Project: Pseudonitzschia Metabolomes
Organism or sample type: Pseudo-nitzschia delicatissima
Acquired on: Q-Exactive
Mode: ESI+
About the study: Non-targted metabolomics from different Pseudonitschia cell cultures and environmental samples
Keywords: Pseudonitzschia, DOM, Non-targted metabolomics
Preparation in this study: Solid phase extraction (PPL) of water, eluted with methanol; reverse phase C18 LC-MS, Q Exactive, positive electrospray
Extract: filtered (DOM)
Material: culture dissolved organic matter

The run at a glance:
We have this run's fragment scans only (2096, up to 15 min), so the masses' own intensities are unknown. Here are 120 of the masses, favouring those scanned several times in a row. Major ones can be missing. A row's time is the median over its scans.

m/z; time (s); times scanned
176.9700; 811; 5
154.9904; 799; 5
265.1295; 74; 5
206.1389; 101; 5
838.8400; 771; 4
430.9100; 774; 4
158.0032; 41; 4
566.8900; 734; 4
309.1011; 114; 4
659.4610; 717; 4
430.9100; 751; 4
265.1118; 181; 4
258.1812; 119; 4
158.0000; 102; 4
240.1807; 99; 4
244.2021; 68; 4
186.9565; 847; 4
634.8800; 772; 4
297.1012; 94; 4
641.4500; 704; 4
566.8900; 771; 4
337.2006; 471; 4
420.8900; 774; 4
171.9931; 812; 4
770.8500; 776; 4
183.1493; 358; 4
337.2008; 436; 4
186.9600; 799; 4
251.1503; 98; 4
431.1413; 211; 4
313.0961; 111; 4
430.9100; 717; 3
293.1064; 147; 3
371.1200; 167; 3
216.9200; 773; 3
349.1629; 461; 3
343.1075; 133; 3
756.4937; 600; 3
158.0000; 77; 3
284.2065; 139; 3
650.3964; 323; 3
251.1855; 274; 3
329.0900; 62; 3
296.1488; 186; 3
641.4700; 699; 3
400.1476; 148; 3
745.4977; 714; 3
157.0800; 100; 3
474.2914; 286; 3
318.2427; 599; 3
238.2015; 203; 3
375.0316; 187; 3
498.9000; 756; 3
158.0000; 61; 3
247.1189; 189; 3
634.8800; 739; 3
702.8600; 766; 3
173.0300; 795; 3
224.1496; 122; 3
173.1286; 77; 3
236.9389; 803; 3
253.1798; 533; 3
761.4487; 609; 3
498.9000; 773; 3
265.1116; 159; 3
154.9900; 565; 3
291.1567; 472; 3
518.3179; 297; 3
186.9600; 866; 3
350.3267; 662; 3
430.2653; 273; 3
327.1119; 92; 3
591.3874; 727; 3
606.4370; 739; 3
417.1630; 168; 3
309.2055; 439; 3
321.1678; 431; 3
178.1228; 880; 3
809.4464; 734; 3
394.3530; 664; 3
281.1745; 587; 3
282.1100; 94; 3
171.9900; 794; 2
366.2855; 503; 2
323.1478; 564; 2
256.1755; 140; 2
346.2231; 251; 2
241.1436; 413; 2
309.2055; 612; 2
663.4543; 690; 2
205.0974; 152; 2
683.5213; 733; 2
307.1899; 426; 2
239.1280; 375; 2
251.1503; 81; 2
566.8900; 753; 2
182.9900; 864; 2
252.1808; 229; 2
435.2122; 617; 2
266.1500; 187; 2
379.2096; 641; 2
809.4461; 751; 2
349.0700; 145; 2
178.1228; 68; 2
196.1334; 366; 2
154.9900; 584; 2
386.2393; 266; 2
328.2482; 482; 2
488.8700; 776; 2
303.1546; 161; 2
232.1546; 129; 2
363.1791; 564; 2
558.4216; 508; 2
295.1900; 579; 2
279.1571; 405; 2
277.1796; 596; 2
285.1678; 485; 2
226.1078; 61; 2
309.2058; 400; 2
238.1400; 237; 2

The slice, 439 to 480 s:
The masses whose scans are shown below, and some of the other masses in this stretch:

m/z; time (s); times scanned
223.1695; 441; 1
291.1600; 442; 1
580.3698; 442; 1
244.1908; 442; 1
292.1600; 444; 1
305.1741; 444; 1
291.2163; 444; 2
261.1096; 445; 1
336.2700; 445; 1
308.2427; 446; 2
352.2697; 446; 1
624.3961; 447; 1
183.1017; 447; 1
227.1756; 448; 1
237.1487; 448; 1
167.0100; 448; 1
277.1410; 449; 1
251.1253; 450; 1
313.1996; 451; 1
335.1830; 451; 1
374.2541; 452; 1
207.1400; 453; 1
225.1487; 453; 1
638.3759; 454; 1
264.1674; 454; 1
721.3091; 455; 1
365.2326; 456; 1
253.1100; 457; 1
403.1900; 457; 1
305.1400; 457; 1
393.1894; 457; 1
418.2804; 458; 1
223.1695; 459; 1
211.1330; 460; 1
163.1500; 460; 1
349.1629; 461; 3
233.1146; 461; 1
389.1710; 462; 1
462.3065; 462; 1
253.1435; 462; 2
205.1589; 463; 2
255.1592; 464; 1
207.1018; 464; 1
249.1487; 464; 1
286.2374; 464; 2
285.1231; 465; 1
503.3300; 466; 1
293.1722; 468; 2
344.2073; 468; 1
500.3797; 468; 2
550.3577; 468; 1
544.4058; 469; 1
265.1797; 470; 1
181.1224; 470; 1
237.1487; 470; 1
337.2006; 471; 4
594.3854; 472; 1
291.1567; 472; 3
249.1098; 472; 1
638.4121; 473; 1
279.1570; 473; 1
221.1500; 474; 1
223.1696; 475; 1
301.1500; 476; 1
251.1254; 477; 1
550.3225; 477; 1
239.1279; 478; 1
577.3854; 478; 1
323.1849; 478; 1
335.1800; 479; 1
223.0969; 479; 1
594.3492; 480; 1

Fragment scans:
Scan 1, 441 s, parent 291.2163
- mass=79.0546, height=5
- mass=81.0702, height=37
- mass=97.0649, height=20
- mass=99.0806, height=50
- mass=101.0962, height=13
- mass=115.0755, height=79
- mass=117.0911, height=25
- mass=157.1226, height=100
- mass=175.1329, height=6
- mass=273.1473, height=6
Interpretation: Likely formula C15H30O5 ([M+H]+, ion C15H31O5+).
Peak formulas, by exact mass:
- 175.1329 = C9H19O3+ loss of C6H12O2
- 157.1226 = C9H17O2+ loss of C6H14O3
- 117.0911 = C6H13O2+ loss of C9H18O3
- 115.0755 = C6H11O2+ loss of C9H20O3
- 101.0962 = C6H13O+ loss of C9H18O4
- 99.0806 = C6H11O+ loss of C9H20O4
- 97.0649 = C6H9O+
- 81.0702 = C6H9+
- 79.0546 = C6H7+

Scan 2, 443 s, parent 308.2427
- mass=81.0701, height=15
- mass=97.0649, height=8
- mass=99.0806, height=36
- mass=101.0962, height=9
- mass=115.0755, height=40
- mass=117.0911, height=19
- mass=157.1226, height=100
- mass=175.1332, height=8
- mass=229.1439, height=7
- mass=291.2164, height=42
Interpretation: Comes out with scan 1, and together they fit one molecule, C15H30O5, as [M+H]+ there and [M+NH4]+ here. The ion is then C15H34NO5+.
Peak formulas, by exact mass:
- 291.2164 = C15H31O5+ loss of NH3
- 175.1332 = C9H19O3+ loss of C6H15NO2
- 157.1226 = C9H17O2+
- 117.0911 = C6H13O2+ loss of C9H21NO3
- 115.0755 = C6H11O2+
- 101.0962 = C6H13O+
- 99.0806 = C6H11O+
- 97.0649 = C6H9O+
- 81.0701 = C6H9+

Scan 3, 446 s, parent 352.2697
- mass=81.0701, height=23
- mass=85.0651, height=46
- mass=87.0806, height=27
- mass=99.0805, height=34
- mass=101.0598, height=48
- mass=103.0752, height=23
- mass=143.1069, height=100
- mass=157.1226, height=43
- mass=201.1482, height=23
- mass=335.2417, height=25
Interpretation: Likely formula C17H34O6 ([M+NH4]+, ion C17H38NO6+). Likely class: Organooxygen compounds.
Peak formulas, by exact mass:
- 157.1226 = C9H17O2+
- 143.1069 = C8H15O2+
- 103.0752 = C5H11O2+
- 101.0598 = C5H9O2+
- 99.0805 = C6H11O+
- 87.0806 = C5H11O+
- 85.0651 = C5H9O+
- 81.0701 = C6H9+

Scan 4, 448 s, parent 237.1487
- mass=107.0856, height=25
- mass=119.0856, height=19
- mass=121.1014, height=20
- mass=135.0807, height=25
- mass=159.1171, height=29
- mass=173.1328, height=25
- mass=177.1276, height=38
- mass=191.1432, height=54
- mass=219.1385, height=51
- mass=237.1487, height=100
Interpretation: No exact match. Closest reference: parthenolide, C=C1C(=O)OC2C1CCC(C)=CCCC1(C)OC21 ([M+H]+ 249.1485), shifted by -12.0000 (-C). 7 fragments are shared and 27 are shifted. Likely C14H20O3, observed as [M+H]+. The scaffold is a hypothesis.
Peak formulas, by exact mass:
- 237.1487 = precursor
- 219.1385 = C14H19O2+ loss of H2O
- 191.1432 = C13H19O+ loss of CH2O2
- 177.1276 = C12H17O+ loss of C2H4O2
- 173.1328 = C13H17+ loss of CH2O2 + H2O
- 159.1171 = C12H15+ loss of C2H6O3
- 135.0807 = C9H11O+ loss of C5H10O2
- 121.1014 = C9H13+ loss of C5H8O3
- 119.0856 = C9H11+ loss of C5H10O3
- 107.0856 = C8H11+ loss of C6H10O3

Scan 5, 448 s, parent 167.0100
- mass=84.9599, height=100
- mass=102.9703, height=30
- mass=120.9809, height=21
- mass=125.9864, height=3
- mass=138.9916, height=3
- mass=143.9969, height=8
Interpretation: Likely calcium adduct ion: CaC3H8N2O2Na+.

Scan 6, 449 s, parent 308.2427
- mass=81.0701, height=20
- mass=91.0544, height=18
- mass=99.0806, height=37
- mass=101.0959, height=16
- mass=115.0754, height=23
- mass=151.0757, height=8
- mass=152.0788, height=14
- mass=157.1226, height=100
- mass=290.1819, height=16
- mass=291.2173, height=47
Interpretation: Elutes with scan 1, and the two masses fit one molecule, C15H30O5, as [M+H]+ there and [M+NH4]+ here. The ion is then C15H34NO5+.
Peak formulas, by exact mass:
- 291.2173 = C15H31O5+ loss of NH3
- 157.1226 = C9H17O2+
- 151.0757 = C9H11O2+
- 115.0754 = C6H11O2+
- 101.0959 = C6H13O+
- 99.0806 = C6H11O+
- 91.0544 = C7H7+
- 81.0701 = C6H9+

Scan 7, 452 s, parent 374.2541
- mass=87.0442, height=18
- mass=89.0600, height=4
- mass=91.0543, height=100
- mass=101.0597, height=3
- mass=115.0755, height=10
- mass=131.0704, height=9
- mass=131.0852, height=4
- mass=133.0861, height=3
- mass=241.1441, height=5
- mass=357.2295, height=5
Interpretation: Ion formula C19H36NO6+; adduct and structure open. Likely class: Benzene and substituted derivatives.
Peak formulas, by exact mass:
- 241.1441 = C13H21O4+ loss of C6H15NO2
- 131.0704 = C6H11O3+
- 115.0755 = C6H11O2+
- 91.0543 = C7H7+
- 87.0442 = C4H7O2+

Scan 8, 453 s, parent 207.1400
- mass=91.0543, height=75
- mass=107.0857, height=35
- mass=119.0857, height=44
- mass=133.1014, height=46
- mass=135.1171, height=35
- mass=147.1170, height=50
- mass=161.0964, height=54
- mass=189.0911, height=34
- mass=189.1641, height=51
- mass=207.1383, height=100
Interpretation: By mass alone: 147.1170 C11H15+, 135.1171 C10H15+, 133.1014 C10H13+, 119.0857 C9H11+, 107.0857 C8H11+, 91.0543 C7H7+. Commonly read as 91.0543 (benzyl or tropylium), though other structures fit. No confident formula. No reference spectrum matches.

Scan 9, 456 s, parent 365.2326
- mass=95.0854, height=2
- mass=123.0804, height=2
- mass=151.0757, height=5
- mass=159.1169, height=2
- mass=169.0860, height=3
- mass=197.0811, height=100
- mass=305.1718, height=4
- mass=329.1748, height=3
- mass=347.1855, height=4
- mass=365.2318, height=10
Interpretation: Ion formula probably C21H33O5+.
Peak formulas, by exact mass:
- 365.2318 = precursor
- 197.0811 = C10H13O4+ loss of C11H20O
- 151.0757 = C9H11O2+

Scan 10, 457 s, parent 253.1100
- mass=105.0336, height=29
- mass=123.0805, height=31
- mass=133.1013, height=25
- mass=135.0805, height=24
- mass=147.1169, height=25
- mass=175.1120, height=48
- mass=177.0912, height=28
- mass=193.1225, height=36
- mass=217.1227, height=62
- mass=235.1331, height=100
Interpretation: By mass alone: 147.1169 C11H15+, 135.0805 C9H11O+, 133.1013 C10H13+, 123.0805 C8H11O+. No confident formula. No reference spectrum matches.

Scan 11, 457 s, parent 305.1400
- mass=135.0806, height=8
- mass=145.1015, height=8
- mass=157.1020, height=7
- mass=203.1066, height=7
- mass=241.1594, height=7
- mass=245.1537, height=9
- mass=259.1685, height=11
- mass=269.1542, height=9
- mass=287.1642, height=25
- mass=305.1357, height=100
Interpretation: By mass alone: 157.1020 C12H13+, 145.1015 C11H13+, 135.0806 C9H11O+. No confident formula. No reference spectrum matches.

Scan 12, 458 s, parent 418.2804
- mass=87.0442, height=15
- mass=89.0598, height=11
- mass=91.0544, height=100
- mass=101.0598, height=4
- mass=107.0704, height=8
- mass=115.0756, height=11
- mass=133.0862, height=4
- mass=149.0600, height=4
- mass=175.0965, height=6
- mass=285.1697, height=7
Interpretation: Likely formula C21H36O7 ([M+NH4]+, ion C21H40NO7+). Likely class: Benzene and substituted derivatives.
Peak formulas, by exact mass:
- 285.1697 = C15H25O5+ loss of C6H15NO2
- 175.0965 = C8H15O4+
- 149.0600 = C9H9O2+
- 115.0756 = C6H11O2+
- 107.0704 = C4H11O3+
- 91.0544 = C7H7+
- 89.0598 = C4H9O2+
- 87.0442 = C4H7O2+

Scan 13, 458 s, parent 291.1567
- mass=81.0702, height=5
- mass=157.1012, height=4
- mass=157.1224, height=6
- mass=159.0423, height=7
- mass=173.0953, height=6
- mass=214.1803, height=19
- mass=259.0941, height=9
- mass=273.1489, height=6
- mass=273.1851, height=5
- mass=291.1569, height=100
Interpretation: Ion formula probably C15H24NaO4+.
Peak formulas, by exact mass:
- 291.1569 = precursor
- 159.0423 = C8H8NaO2+ loss of C7H16O2
- 157.1224 = C9H17O2+ loss of C6H7NaO2
- 157.1012 = C12H13+
- 81.0702 = C6H9+

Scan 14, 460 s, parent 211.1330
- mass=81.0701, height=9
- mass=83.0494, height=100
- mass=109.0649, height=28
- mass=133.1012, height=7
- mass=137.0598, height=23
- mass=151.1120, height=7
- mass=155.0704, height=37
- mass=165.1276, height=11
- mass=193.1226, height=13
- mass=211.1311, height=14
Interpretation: Ion formula C12H19O3+; adduct and structure open.
Peak formulas, by exact mass:
- 211.1311 = precursor
- 193.1226 = C12H17O2+ loss of H2O
- 165.1276 = C11H17O+ loss of CH2O2
- 155.0704 = C8H11O3+ loss of C4H8
- 151.1120 = C10H15O+ loss of C2H4O2
- 137.0598 = C8H9O2+ loss of C4H10O
- 133.1012 = C10H13+ loss of C2H6O3
- 109.0649 = C7H9O+ loss of C5H10O2
- 83.0494 = C5H7O+ loss of C7H12O2
- 81.0701 = C6H9+ loss of C6H10O3

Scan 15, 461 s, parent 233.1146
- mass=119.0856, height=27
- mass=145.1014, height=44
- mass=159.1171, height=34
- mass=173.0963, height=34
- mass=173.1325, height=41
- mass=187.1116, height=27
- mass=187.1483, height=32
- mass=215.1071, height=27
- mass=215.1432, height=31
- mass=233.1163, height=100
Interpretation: Likely formula C12H18O3 ([M+Na]+, ion C12H18NaO3+).
Peak formulas, by exact mass:
- 233.1163 = precursor
- 173.0963 = C12H13O+
- 159.1171 = C12H15+
- 145.1014 = C11H13+
- 119.0856 = C9H11+ loss of C3H7NaO3

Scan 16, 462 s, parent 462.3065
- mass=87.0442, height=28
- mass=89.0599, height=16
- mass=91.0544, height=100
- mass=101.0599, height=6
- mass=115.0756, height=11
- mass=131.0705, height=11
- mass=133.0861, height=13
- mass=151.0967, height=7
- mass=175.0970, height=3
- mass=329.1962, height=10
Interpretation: Likely formula C23H40O8 ([M+NH4]+, ion C23H44NO8+). Likely class: Benzene and substituted derivatives.
Peak formulas, by exact mass:
- 329.1962 = C17H29O6+ loss of C6H15NO2
- 151.0967 = C6H15O4+
- 133.0861 = C6H13O3+
- 131.0705 = C6H11O3+
- 115.0756 = C6H11O2+
- 101.0599 = C5H9O2+
- 91.0544 = C7H7+
- 89.0599 = C4H9O2+
- 87.0442 = C4H7O2+

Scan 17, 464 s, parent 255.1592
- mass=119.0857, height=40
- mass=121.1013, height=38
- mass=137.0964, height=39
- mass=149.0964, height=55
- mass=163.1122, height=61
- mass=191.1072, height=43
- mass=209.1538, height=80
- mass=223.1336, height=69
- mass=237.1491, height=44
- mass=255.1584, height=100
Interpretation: Ion formula C14H23O4+; adduct and structure open.
Peak formulas, by exact mass:
- 255.1584 = precursor
- 237.1491 = C14H21O3+ loss of H2O
- 223.1336 = C13H19O3+ loss of CH4O
- 209.1538 = C13H21O2+ loss of CH2O2
- 191.1072 = C12H15O2+
- 163.1122 = C11H15O+ loss of C3H8O3
- 149.0964 = C10H13O+ loss of C4H10O3
- 137.0964 = C9H13O+ loss of C5H10O3
- 121.1013 = C9H13+ loss of C5H10O4
- 119.0857 = C9H11+ loss of C5H12O4

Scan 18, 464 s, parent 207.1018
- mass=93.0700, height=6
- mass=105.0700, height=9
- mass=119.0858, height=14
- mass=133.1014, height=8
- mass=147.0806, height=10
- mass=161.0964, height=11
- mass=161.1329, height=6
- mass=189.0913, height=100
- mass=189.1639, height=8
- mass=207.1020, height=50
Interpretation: Ion formula C12H15O3+; adduct and structure open. May be an in-source fragment.
Peak formulas, by exact mass:
- 207.1020 = precursor
- 189.0913 = C12H13O2+ loss of H2O
- 161.0964 = C11H13O+ loss of CH2O2
- 147.0806 = C10H11O+ loss of C2H4O2
- 133.1014 = C10H13+ loss of C2H2O3
- 119.0858 = C9H11+ loss of C3H4O3
- 105.0700 = C8H9+ loss of C4H6O3
- 93.0700 = C7H9+ loss of C5H6O3

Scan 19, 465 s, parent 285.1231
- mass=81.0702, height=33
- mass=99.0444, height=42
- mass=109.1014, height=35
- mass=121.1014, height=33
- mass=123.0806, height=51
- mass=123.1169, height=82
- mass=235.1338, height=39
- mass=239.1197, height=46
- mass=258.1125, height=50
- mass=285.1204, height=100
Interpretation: Neutral losses: HCN to 258.1125. Tentative formulas, best first: C16H17N2O3+ 0.78. If right, neutral C16H16N2O3, [M+H]+. Assuming C16H17N2O3+: assigned product ions: 258.1125 C15H16NO3+, 123.0806 C8H11O+, 121.1014 C9H13+, 109.1014 C8H13+, 99.0444 C5H7O2+, 81.0702 C6H9+. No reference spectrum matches.

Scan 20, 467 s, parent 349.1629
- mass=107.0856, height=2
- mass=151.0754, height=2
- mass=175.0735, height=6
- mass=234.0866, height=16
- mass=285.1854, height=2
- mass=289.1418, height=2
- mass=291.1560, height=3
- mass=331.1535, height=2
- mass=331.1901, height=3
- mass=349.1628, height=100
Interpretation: Ion formula probably C17H26NaO6+. This scan alone may not settle the call.
Peak formulas, by exact mass:
- 349.1628 = precursor
- 291.1560 = C15H24NaO4+ loss of C2H2O2
- 289.1418 = C15H22NaO4+ loss of C2H4O2
- 234.0866 = C11H15NaO4+•
- 175.0735 = C9H12NaO2+ loss of C8H14O4
- 151.0754 = C9H11O2+ loss of C8H15NaO4
- 107.0856 = C8H11+

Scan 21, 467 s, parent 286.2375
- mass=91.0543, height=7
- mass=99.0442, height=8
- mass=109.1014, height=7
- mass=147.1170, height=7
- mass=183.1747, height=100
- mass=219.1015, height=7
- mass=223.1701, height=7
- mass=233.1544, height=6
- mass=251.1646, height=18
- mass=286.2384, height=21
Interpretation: Ion formula probably C16H32NO3+.
Peak formulas, by exact mass:
- 286.2384 = precursor
- 223.1701 = C14H23O2+
- 183.1747 = C12H23O+ loss of C4H9NO2
- 147.1170 = C11H15+
- 109.1014 = C8H13+ loss of C8H19NO3
- 99.0442 = C5H7O2+ loss of C11H25NO
- 91.0543 = C7H7+

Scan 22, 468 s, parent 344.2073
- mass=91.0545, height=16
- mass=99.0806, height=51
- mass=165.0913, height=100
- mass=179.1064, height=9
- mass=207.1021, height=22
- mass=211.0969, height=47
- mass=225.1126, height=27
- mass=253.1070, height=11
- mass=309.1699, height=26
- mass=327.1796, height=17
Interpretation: Likely formula C17H26O6 ([M+NH4]+, ion C17H30NO6+).
Peak formulas, by exact mass:
- 327.1796 = C17H27O6+ loss of NH3
- 309.1699 = C17H25O5+ loss of H2O + NH3
- 225.1126 = C12H17O4+ loss of C5H13NO2
- 211.0969 = C11H15O4+ loss of C6H15NO2
- 179.1064 = C11H15O2+ loss of C6H15NO4
- 165.0913 = C10H13O2+ loss of C7H17NO4
- 99.0806 = C6H11O+
- 91.0545 = C7H7+

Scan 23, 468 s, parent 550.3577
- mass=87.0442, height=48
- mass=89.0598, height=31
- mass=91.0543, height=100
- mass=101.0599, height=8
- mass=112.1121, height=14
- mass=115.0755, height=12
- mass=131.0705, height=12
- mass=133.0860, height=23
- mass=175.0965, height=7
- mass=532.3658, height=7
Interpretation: Ion formula probably C27H52NO10+.
Peak formulas, by exact mass:
- 175.0965 = C8H15O4+
- 133.0860 = C6H13O3+
- 131.0705 = C6H11O3+
- 115.0755 = C6H11O2+
- 112.1121 = C7H14N+
- 101.0599 = C5H9O2+
- 91.0543 = C7H7+
- 89.0598 = C4H9O2+
- 87.0442 = C4H7O2+

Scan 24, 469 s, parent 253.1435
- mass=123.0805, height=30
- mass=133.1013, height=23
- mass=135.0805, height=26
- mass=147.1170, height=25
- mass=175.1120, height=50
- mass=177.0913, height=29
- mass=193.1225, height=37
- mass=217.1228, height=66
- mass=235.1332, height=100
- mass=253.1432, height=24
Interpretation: Likely formula C14H20O4 ([M+H]+, ion C14H21O4+).
Peak formulas, by exact mass:
- 253.1432 = precursor
- 235.1332 = C14H19O3+ loss of H2O
- 217.1228 = C14H17O2+ loss of 2 H2O
- 193.1225 = C12H17O2+ loss of C2H4O2
- 177.0913 = C11H13O2+ loss of C3H8O2
- 175.1120 = C12H15O+ loss of C2H6O3
- 147.1170 = C11H15+ loss of C3H6O4
- 135.0805 = C9H11O+ loss of C5H10O3
- 133.1013 = C10H13+ loss of C4H8O4
- 123.0805 = C8H11O+ loss of C6H10O3

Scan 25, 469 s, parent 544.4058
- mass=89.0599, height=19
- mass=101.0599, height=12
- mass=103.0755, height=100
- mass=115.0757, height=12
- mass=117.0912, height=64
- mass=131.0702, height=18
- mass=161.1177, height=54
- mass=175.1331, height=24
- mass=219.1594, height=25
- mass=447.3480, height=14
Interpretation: Likely formula C26H54O10 ([M+NH4]+, ion C26H58NO10+).
Peak formulas, by exact mass:
- 219.1594 = C11H23O4+
- 175.1331 = C9H19O3+
- 161.1177 = C8H17O3+
- 131.0702 = C6H11O3+
- 117.0912 = C6H13O2+
- 115.0757 = C6H11O2+
- 103.0755 = C5H11O2+
- 101.0599 = C5H9O2+
- 89.0599 = C4H9O2+
Candidates for C26H54O10 [M+NH4]+, with the chance of each:
- 13% CC(O)COC(C)COC(C)COC(C)COC(C)COC(C)COC(C)COC(C)COCCO (in silico)
- 8% CC(CO)OCC(C)OCC(C)OCC(C)OCC(C)OCC(C)OCC(C)OCC(C)OCCO (in silico)
- 79% none of these

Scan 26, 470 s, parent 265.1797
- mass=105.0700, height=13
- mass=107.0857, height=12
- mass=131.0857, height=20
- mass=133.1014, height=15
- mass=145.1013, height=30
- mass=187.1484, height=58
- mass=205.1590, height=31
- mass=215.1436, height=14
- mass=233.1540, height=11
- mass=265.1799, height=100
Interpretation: Ion formula C16H25O3+; adduct and structure open.
Peak formulas, by exact mass:
- 265.1799 = precursor
- 233.1540 = C15H21O2+ loss of CH4O
- 215.1436 = C15H19O+
- 205.1590 = C14H21O+ loss of C2H4O2
- 187.1484 = C14H19+ loss of C2H6O3
- 145.1013 = C11H13+ loss of C5H12O3
- 133.1014 = C10H13+ loss of C6H12O3
- 131.0857 = C10H11+ loss of C6H14O3
- 107.0857 = C8H11+ loss of C8H14O3
- 105.0700 = C8H9+ loss of C8H16O3

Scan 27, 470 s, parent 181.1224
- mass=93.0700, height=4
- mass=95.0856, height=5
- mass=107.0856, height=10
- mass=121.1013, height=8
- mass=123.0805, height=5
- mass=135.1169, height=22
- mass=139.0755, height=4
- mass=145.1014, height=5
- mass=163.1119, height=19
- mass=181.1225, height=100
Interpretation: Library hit: Dihydroactinidiolide; C11H16O2; [M+H]+; CC1(C)CCCC2(C)OC(=O)C=C12. A positional isomer or stereoisomer could give the same spectrum. Class: Benzofurans.
Peak formulas, by exact mass:
- 181.1225 = precursor
- 163.1119 = C11H15O+ loss of H2O
- 145.1014 = C11H13+ loss of 2 H2O
- 139.0755 = C8H11O2+ loss of C3H6
- 135.1169 = C10H15+ loss of CH2O2
- 123.0805 = C8H11O+ loss of C3H6O
- 121.1013 = C9H13+ loss of C2H4O2
- 107.0856 = C8H11+ loss of C3H6O2
- 95.0856 = C7H11+ loss of C4H6O2
- 93.0700 = C7H9+ loss of C4H8O2

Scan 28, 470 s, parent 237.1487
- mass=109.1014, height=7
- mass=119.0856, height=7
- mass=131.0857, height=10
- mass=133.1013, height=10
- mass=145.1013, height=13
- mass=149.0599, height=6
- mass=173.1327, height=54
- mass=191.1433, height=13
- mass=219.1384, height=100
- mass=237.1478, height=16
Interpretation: Likely formula C14H20O3 ([M+H]+, ion C14H21O3+).
Peak formulas, by exact mass:
- 237.1478 = precursor
- 219.1384 = C14H19O2+ loss of H2O
- 191.1433 = C13H19O+ loss of CH2O2
- 173.1327 = C13H17+ loss of CH2O2 + H2O
- 149.0599 = C9H9O2+ loss of C5H12O
- 145.1013 = C11H13+ loss of C3H8O3
- 133.1013 = C10H13+ loss of C4H8O3
- 131.0857 = C10H11+ loss of C4H10O3
- 119.0856 = C9H11+ loss of C5H10O3
- 109.1014 = C8H13+ loss of C6H8O3

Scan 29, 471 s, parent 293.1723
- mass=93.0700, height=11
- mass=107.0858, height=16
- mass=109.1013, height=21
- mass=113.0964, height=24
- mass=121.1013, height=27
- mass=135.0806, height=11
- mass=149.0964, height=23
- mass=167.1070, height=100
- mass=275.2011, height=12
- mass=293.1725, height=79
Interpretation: Likely formula C15H26O4 ([M+Na]+, ion C15H26NaO4+).
Peak formulas, by exact mass:
- 293.1725 = precursor
- 167.1070 = C10H15O2+ loss of C5H11NaO2
- 149.0964 = C10H13O+
- 135.0806 = C9H11O+
- 121.1013 = C9H13+ loss of C6H13NaO4
- 113.0964 = C7H13O+ loss of C8H13NaO3
- 109.1013 = C8H13+ loss of C7H13NaO4
- 107.0858 = C8H11+ loss of C7H15NaO4
- 93.0700 = C7H9+

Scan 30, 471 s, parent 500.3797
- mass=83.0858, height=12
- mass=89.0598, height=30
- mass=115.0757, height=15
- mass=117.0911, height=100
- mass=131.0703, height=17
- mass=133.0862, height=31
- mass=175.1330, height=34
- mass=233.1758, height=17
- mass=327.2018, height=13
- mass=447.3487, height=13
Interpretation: Likely PPG (8), CC(O)COC(C)COC(C)COC(C)COC(C)COC(C)COC(C)COC(C)CO or a close isomer (C24H50O9, [M+NH4]+). Likely class: Organooxygen compounds.
Peak formulas, by exact mass:
- 327.2018 = C14H31O8+ loss of C10H23NO
- 233.1758 = C12H25O4+
- 175.1330 = C9H19O3+
- 133.0862 = C6H13O3+
- 131.0703 = C6H11O3+
- 117.0911 = C6H13O2+
- 115.0757 = C6H11O2+
- 89.0598 = C4H9O2+
- 83.0858 = C6H11+
Candidates for C24H50O9 [M+NH4]+, with the chance of each:
- 45% PPG (8), CC(O)COC(C)COC(C)COC(C)COC(C)COC(C)COC(C)COC(C)CO
- 11% CC(O)COC(C)COC(C)COC(C)COCC(C)OCC(C)OCC(C)OCC(C)O
- 7% OCCCOCCCOCCCOCCCOCCCOCCCOCCCOCCCO
- 37% none of these

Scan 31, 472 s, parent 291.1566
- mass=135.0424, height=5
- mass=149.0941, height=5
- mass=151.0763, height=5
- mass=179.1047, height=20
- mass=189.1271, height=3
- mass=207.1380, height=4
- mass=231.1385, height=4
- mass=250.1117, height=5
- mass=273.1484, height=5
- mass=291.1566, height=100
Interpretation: Ion formula C15H24NaO4+; adduct and structure open.
Peak formulas, by exact mass:
- 291.1566 = precursor
- 231.1385 = C15H19O2+
- 207.1380 = C13H19O2+ loss of C2H5NaO2
- 189.1271 = C13H17O+
- 179.1047 = C9H16NaO2+ loss of C6H8O2
- 151.0763 = C9H11O2+ loss of C6H13NaO2
- 149.0941 = C8H14NaO+ loss of C7H10O3
- 135.0424 = C6H8NaO2+ loss of C9H16O2

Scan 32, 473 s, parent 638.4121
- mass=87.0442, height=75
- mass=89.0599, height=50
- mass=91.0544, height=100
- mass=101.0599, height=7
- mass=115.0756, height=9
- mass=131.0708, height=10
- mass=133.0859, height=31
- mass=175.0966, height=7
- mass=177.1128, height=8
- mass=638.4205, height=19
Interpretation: Tentative formulas, best first: C31H60NO12+ 0.76. If right, neutral C31H56O12, [M+NH4]+. Assuming C31H60NO12+: fragment formulas: 177.1128 C8H17O4+, 175.0966 C8H15O4+, 133.0859 C6H13O3+, 131.0708 C6H11O3+, 115.0756 C6H11O2+, 101.0599 C5H9O2+, 91.0544 C7H7+, 89.0599 C4H9O2+, 87.0442 C4H7O2+. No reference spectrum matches.

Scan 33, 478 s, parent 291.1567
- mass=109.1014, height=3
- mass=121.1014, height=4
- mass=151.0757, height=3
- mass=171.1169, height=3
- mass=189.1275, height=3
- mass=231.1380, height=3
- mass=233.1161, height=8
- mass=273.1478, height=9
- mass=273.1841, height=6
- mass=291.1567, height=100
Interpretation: Ion formula C15H24NaO4+; adduct and structure open.
Peak formulas, by exact mass:
- 291.1567 = precursor
- 233.1161 = C12H18NaO3+ loss of C3H6O
- 231.1380 = C15H19O2+
- 189.1275 = C13H17O+
- 171.1169 = C13H15+
- 151.0757 = C9H11O2+ loss of C6H13NaO2
- 121.1014 = C9H13+ loss of C6H11NaO4
- 109.1014 = C8H13+ loss of C7H11NaO4

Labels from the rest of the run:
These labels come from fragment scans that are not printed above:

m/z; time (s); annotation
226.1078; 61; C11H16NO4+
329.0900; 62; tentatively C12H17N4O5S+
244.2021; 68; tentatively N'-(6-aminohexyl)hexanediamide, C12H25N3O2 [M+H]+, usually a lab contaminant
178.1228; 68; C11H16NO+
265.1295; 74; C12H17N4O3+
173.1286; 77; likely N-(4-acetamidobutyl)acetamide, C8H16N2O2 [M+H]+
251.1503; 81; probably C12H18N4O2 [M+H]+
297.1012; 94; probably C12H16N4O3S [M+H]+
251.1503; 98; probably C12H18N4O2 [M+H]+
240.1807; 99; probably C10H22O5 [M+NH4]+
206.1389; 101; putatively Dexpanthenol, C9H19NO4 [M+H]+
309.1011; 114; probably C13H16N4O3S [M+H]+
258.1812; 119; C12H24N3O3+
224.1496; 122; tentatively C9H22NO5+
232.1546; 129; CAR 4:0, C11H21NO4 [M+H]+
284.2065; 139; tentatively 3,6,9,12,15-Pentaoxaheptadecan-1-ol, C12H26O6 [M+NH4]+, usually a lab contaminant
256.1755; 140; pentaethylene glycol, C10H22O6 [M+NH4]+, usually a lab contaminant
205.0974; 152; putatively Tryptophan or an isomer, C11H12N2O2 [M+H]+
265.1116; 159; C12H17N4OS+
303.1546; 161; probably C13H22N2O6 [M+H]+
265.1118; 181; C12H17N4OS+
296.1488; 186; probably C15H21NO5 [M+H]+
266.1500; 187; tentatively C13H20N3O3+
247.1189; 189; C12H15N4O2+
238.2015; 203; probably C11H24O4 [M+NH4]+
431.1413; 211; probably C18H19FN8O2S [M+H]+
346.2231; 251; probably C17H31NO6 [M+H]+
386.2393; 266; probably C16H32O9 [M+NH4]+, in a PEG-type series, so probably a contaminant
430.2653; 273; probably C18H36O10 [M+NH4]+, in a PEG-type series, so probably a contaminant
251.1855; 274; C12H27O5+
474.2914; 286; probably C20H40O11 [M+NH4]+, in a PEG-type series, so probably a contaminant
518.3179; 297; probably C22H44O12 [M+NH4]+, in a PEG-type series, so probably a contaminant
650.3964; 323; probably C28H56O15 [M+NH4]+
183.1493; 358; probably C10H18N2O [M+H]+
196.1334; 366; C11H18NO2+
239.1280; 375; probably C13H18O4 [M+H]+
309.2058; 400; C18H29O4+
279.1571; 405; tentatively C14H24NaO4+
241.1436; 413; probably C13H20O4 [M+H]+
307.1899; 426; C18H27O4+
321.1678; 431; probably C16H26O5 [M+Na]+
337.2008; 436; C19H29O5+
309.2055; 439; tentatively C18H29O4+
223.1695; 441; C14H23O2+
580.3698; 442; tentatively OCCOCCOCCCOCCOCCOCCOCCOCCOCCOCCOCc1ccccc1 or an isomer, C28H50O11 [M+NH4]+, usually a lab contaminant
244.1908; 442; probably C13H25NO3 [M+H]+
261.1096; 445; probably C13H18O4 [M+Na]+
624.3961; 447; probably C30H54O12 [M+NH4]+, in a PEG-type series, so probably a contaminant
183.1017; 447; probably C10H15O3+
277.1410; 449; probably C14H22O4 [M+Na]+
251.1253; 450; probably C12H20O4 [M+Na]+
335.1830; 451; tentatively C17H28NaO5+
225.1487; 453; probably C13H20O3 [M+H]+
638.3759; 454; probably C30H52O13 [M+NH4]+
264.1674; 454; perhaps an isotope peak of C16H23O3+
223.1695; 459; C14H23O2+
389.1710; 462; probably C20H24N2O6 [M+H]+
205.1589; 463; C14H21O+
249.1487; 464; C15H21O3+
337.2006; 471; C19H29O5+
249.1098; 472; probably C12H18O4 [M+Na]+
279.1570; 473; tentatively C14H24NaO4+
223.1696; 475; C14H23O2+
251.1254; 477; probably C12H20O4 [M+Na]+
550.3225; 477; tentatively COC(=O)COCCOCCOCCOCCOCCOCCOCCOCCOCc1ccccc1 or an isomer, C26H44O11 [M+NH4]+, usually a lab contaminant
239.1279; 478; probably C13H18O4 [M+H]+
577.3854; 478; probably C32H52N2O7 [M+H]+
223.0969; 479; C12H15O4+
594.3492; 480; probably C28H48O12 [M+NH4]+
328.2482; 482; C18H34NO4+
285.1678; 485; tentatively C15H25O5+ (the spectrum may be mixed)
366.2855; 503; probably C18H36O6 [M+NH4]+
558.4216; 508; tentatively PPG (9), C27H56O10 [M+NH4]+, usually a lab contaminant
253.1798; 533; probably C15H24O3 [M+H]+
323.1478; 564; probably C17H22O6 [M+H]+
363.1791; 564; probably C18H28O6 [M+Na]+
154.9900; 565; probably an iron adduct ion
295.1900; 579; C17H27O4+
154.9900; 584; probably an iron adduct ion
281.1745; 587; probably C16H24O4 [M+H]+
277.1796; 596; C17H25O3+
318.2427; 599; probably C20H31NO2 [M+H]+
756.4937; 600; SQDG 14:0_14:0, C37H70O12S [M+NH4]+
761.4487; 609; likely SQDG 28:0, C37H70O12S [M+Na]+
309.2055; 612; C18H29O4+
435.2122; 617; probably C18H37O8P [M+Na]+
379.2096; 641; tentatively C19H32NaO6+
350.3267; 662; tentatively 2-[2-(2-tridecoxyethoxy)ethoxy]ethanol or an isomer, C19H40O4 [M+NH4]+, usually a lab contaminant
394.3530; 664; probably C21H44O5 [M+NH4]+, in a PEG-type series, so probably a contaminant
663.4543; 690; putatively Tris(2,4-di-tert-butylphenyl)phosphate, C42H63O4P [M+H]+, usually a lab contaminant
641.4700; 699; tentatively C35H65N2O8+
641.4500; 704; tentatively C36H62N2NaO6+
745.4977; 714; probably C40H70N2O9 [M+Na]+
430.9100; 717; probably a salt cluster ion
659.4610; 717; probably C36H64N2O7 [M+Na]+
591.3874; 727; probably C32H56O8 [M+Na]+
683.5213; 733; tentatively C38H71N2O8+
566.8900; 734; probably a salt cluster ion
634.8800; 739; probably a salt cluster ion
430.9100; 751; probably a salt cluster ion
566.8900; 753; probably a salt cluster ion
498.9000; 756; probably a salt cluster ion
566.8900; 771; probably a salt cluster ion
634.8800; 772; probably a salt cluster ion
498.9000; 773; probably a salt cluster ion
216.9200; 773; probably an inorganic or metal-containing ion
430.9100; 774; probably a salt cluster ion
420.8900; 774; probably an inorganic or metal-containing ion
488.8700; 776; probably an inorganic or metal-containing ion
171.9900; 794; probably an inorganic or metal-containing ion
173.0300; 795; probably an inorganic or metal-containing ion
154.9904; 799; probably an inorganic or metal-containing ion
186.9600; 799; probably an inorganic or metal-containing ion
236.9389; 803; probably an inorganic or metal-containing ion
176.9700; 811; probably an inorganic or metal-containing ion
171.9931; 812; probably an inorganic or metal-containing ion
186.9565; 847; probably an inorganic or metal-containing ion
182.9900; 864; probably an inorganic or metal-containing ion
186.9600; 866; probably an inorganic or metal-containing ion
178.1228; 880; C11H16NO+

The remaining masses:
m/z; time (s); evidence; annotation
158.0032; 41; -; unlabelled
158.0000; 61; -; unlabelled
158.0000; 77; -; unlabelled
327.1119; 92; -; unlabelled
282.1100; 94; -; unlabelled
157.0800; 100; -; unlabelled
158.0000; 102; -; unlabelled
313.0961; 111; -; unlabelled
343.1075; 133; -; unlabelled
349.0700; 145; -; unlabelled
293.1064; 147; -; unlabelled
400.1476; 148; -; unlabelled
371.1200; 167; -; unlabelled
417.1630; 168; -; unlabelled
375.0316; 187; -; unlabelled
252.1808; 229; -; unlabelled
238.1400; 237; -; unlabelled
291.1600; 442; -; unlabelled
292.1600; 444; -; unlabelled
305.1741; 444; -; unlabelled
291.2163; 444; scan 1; probably C15H30O5 [M+H]+
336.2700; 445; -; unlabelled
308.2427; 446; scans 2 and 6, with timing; probably [M+NH4]+ of the molecule that gives 291.2163 (C15H30O5)
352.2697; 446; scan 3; probably C17H34O6 [M+NH4]+
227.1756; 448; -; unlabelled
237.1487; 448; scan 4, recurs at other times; probably C14H20O3 [M+H]+ (perhaps background, or a peak's tail)
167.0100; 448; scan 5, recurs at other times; probably a calcium adduct ion (perhaps background, or a peak's tail)
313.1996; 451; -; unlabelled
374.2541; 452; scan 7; C19H36NO6+
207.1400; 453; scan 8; unlabelled
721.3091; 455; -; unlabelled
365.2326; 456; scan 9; tentatively C21H33O5+
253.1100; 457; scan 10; unlabelled
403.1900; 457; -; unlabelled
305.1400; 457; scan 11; unlabelled
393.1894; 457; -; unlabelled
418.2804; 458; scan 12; probably C21H36O7 [M+NH4]+
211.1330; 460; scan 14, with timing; probably [M+H]+ of the molecule that gives 233.1146 (C12H18O3)
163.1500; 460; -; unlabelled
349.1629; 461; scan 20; tentatively C17H26NaO6+
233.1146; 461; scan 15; probably C12H18O3 [M+Na]+
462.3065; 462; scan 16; probably C23H40O8 [M+NH4]+
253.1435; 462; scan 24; probably C14H20O4 [M+H]+
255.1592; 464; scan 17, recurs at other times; C14H23O4+ (perhaps background, or a peak's tail)
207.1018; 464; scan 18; C12H15O3+
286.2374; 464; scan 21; tentatively C16H32NO3+
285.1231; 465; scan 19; unlabelled
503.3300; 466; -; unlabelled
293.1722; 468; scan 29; probably C15H26O4 [M+Na]+
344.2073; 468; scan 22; probably C17H26O6 [M+NH4]+
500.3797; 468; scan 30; likely PPG (8) or an isomer, C24H50O9 [M+NH4]+, usually a lab contaminant
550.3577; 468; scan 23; tentatively C27H52NO10+
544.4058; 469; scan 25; probably C26H54O10 [M+NH4]+
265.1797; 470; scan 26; C16H25O3+
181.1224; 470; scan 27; putatively Dihydroactinidiolide, C11H16O2 [M+H]+
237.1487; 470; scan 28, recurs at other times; probably C14H20O3 [M+H]+ (perhaps background, or a peak's tail)
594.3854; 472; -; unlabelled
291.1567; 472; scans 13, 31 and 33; tentatively C15H24NaO4+
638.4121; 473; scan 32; unlabelled
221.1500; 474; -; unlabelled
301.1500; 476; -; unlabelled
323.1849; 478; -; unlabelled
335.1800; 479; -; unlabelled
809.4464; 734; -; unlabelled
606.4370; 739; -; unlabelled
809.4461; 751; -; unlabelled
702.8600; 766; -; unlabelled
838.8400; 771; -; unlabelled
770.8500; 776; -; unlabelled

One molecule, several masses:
- At 444 s, 2 masses probably come from one molecule, C15H30O5: 291.2163 [M+H]+ and 308.2427 [M+NH4]+.
- At 461 s, 2 masses probably come from one molecule, C12H18O3: 233.1146 [M+Na]+ and 211.1330 [M+H]+.